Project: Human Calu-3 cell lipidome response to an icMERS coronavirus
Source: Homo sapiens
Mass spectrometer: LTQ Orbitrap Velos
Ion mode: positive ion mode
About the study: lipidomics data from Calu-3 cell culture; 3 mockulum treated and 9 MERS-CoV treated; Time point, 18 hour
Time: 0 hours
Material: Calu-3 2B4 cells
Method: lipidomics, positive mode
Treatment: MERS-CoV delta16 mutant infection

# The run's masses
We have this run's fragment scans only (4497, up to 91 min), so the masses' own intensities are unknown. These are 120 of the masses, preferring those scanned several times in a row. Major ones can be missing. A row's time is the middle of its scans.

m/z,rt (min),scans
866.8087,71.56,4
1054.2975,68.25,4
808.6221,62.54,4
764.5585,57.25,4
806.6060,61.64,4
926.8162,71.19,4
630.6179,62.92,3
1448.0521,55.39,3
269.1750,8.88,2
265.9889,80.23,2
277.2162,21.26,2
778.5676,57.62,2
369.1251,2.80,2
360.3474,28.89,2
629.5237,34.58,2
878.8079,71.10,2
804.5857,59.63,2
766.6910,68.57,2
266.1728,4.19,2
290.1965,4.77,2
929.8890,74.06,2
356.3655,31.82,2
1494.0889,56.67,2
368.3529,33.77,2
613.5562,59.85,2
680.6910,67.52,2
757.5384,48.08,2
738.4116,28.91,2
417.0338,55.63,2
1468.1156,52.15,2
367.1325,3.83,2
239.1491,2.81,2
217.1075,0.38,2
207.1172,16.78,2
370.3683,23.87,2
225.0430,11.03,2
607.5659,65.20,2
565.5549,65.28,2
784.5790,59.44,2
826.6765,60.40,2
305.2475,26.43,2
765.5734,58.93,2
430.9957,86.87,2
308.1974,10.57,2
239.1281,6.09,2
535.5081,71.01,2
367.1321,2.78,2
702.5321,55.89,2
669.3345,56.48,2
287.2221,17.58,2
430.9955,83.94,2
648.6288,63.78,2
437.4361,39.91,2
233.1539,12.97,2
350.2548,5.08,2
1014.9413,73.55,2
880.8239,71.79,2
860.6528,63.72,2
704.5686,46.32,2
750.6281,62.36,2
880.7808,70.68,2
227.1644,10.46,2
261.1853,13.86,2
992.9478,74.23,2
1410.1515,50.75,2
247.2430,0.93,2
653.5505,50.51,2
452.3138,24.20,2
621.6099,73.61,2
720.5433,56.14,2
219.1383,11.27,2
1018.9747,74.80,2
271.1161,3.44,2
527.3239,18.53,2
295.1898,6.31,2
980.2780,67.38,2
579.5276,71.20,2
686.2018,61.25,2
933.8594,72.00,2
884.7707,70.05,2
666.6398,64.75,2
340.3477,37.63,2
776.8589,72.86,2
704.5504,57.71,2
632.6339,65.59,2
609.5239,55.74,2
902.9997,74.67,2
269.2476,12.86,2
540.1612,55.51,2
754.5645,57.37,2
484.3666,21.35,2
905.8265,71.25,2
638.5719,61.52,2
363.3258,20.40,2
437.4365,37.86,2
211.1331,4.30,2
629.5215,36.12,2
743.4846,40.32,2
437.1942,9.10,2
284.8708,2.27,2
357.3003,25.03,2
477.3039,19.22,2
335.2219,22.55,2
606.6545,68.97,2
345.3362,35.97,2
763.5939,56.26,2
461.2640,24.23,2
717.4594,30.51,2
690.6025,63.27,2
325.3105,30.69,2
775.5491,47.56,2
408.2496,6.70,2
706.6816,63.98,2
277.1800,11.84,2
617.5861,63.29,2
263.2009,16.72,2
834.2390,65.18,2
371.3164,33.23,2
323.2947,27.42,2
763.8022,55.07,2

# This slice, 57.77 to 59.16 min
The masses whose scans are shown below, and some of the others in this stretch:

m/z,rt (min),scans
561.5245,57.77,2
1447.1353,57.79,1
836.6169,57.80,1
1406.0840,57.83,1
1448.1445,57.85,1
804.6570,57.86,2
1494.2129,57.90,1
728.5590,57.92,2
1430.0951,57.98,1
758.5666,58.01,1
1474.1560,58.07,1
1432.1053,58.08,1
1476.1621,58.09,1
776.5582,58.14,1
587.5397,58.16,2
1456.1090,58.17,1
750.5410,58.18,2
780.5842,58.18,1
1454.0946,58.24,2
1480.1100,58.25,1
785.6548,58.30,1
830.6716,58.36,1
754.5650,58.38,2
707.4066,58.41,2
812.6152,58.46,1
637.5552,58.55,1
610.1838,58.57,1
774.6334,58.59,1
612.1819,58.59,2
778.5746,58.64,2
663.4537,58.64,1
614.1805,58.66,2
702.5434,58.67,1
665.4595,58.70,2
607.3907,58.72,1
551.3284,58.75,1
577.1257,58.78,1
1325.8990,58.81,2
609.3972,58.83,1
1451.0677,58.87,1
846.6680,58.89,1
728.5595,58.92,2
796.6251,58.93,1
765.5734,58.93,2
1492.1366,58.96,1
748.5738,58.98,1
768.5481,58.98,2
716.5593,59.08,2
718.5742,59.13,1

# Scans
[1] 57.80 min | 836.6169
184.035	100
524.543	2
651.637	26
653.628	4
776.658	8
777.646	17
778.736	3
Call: Tentative composition C48H87NO8P+.

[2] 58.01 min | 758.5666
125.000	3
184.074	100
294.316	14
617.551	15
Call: Formula only (level 4): ion C42H81NO8P+; adduct uncertain.
Peak formulas, by exact mass:
  184.074: C5H15NO4P+
  294.316: C20H40N+
  617.551: C40H73O4+

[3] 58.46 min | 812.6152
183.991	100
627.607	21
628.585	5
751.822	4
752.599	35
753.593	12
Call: Tentative composition C46H87NO8P+. This scan alone may not settle the call.

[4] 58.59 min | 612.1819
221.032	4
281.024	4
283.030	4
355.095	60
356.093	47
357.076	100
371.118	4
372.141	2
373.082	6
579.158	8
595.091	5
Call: Likely siloxane background ion. This scan alone may not settle the call.

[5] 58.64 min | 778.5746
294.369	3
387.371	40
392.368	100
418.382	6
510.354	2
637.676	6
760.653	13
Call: Ion formula C45H81NO7P+; adduct and structure open. This scan alone may not settle the call.

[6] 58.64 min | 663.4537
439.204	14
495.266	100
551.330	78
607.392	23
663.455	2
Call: [M+H]+ of C42H63O4P; probably Tris(2,4-di-tert-butylphenyl)phosphate, CC(C)(C)c1ccc(OP(=O)(Oc2ccc(C(C)(C)C)cc2C(C)(C)C)Oc2ccc(C(C)(C)C)cc2C(C)(C)C)c(C(C)(C)C)c1 or a near isomer.
Peak formulas, by exact mass:
  439.204: C26H32O4P+
  495.266: C30H40O4P+
  551.330: C34H48O4P+
  607.392: C38H56O4P+ (C4H8 lost)
  663.455: C42H64O4P+ (precursor)
Structure candidates for C42H63O4P [M+H]+, most likely first:
  Tris(2,4-di-tert-butylphenyl)phosphate, CC(C)(C)c1ccc(OP(=O)(Oc2ccc(C(C)(C)C)cc2C(C)(C)C)Oc2ccc(C(C)(C)C)cc2C(C)(C)C)c(C(C)(C)C)c1: 40%
  tris(3,5-ditert-butylphenyl) phosphate, CC(C)(C)c1cc(OP(=O)(Oc2cc(C(C)(C)C)cc(C(C)(C)C)c2)Oc2cc(C(C)(C)C)cc(C(C)(C)C)c2)cc(C(C)(C)C)c1: 4%
  something else: 56%

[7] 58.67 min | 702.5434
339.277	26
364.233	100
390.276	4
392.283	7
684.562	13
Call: Tentative composition C39H77NO7P+. This scan alone may not settle the call.

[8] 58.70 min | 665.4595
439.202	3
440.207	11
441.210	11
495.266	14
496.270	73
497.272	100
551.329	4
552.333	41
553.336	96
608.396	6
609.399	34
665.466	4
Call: Tentative composition C42H64O4P+. What was isolated is the M+2 isotope of that ion.

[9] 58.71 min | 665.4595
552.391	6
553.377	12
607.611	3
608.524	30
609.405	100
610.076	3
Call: Tentatively Tris(2,4-di-tert-butylphenyl)phosphate, CC(C)(C)c1ccc(OP(=O)(Oc2ccc(C(C)(C)C)cc2C(C)(C)C)Oc2ccc(C(C)(C)C)cc2C(C)(C)C)c(C(C)(C)C)c1 (C42H63O4P, [M+H]+). What was isolated is the M+2 isotope of that ion.

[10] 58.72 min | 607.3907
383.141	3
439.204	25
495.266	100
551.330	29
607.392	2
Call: C38H56O4P+; most likely C38H55O4P as [M+H]+. No structure assigned. Likely class: Organic phosphoric acids and derivatives.
Peak formulas, by exact mass:
  439.204: C26H32O4P+
  495.266: C30H40O4P+
  551.330: C34H48O4P+ (C4H8 lost)
  607.392: C38H56O4P+ (precursor)
Structure candidates for C38H55O4P [M+H]+, most likely first:
  CC(C)(C)c1ccc(OP(=O)(Oc2ccc(C(C)(C)C)cc2C(C)(C)C)Oc2ccc(C(C)(C)C)cc2C(C)(C)C)cc1 (in silico): 16%
  (2-tert-butylphenyl) bis(2,4-ditert-butylphenyl) phosphate, CC(C)(C)c1ccc(OP(=O)(Oc2ccccc2C(C)(C)C)Oc2ccc(C(C)(C)C)cc2C(C)(C)C)c(C(C)(C)C)c1: 4%
  something else: 80%

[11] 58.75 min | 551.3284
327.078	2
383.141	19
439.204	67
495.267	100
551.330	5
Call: C34H48O4P+; most likely C34H47O4P as [M+H]+. No structure assigned.
Peak formulas, by exact mass:
  383.141: C22H24O4P+
  439.204: C26H32O4P+
  495.267: C30H40O4P+ (C4H8 lost)
  551.330: C34H48O4P+ (precursor)
Structure candidates for C34H47O4P [M+H]+, most likely first:
  bis(2,4-ditert-butylphenyl) phenyl phosphate, CC(C)(C)c1ccc(OP(=O)(Oc2ccccc2)Oc2ccc(C(C)(C)C)cc2C(C)(C)C)c(C(C)(C)C)c1: 28%
  CC(C)(C)c1ccc(OP(=O)(Oc2ccc(C(C)(C)C)cc2)Oc2ccc(C(C)(C)C)cc2C(C)(C)C)cc1 (in silico): 3%
  something else: 69%

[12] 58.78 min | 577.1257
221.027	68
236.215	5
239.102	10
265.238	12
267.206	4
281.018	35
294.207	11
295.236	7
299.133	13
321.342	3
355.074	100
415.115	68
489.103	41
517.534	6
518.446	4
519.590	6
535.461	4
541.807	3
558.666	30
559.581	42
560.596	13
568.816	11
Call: Likely siloxane background ion. This scan alone may not settle the call.

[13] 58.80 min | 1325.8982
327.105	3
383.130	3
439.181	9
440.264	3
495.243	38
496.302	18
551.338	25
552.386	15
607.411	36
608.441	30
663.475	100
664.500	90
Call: Tentative composition C84H127O8P2+. Another ion of the same compound would help confirm this. Much of the strong signal is not assigned to this ion.

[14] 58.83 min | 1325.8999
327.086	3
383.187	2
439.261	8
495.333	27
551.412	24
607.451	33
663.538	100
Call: Tentative composition C84H127O8P2+. Another ion of the same compound would help confirm this. Much of the strong signal is not assigned to this ion.

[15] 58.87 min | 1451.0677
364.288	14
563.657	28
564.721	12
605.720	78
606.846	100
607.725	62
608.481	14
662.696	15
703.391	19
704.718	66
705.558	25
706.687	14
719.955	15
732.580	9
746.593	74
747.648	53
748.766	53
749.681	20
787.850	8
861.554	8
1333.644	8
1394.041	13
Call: Tentative composition C79H154NO17P2+. Much of the strong signal is not assigned to this ion.

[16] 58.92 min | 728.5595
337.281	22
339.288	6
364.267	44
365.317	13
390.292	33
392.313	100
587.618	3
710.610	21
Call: Tentative composition C41H79NO7P+.

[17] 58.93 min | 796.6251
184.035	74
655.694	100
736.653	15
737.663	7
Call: Tentative composition C46H87NO7P+. This scan alone may not settle the call. Much of the strong signal is not assigned to this ion.

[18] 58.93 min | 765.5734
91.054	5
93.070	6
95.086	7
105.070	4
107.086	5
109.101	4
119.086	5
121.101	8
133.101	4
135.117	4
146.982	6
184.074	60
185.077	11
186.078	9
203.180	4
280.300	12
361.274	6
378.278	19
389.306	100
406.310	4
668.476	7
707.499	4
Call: Low-mass fragments fit 121.101 C9H13+, 95.086 C7H11+, 93.070 C7H9+.

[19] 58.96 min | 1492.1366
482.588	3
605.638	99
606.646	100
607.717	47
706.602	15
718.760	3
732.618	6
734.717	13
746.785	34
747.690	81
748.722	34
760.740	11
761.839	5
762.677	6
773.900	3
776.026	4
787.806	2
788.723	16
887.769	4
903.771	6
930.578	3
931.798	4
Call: Tentative composition C82H161N2O16P2+. Another ion of the same compound would help confirm this. Much of the strong signal is not assigned to this ion.

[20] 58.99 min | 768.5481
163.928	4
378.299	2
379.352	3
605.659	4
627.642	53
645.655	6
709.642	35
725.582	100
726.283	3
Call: Ion formula C41H80NNaO8P+; adduct and structure open. This scan alone may not settle the call.

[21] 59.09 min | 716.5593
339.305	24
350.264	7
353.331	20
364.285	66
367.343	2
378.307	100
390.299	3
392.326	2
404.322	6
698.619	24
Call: Ion formula C40H79NO7P+; adduct and structure open. This scan alone may not settle the call.

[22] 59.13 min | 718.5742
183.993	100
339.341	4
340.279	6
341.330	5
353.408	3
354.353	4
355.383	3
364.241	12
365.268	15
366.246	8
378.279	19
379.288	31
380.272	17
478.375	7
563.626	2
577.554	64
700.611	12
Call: Tentative composition C40H81NO7P+.
Peak formulas, by exact mass:
  365.268: C22H37O4+
  378.279: C26H36NO+
  379.288: C26H37NO+•
  577.554: C38H73O3+

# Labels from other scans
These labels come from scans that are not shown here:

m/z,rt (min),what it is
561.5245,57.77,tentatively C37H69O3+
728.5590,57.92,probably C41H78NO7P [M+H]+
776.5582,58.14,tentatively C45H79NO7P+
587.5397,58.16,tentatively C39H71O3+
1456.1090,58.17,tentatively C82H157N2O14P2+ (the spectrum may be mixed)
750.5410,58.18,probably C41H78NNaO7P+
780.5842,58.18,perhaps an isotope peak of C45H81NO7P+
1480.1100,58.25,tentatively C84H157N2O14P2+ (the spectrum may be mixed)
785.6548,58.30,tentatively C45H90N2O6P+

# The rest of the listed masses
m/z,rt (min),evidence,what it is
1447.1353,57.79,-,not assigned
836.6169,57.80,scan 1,tentatively C48H87NO8P+
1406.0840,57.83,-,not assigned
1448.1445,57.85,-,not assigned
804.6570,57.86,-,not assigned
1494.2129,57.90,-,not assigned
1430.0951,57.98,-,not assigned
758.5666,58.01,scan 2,C42H81NO8P+
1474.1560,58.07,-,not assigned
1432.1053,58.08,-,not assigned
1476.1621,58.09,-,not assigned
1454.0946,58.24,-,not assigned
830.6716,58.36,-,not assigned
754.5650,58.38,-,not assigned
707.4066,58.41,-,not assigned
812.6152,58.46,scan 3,tentatively C46H87NO8P+
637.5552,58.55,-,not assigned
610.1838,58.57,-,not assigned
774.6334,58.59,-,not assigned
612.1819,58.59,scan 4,probably a siloxane background ion
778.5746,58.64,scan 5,probably C45H81NO7P+
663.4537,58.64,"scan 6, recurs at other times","likely Tris(2,4-di-tert-butylphenyl)phosphate or an isomer, C42H63O4P [M+H]+, usually a lab contaminant (perhaps background, or a peak's tail)"
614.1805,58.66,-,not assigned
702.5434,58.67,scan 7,tentatively C39H77NO7P+
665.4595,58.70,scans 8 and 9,perhaps an isotope peak of C42H64O4P+
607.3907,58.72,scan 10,probably C38H55O4P [M+H]+
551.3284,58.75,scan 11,probably C34H47O4P [M+H]+
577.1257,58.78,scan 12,probably a siloxane background ion
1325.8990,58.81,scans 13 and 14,tentatively C84H127O8P2+ (the spectrum may be mixed)
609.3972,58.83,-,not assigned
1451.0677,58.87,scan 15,tentatively C79H154NO17P2+ (the spectrum may be mixed)
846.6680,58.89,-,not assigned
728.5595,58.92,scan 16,tentatively C41H79NO7P+
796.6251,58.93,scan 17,tentatively C46H87NO7P+ (the spectrum may be mixed)
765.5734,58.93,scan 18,not assigned
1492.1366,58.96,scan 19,tentatively C82H161N2O16P2+ (the spectrum may be mixed)
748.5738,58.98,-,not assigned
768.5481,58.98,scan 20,probably C41H80NNaO8P+
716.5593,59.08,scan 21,probably C40H79NO7P+
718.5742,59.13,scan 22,tentatively C40H81NO7P+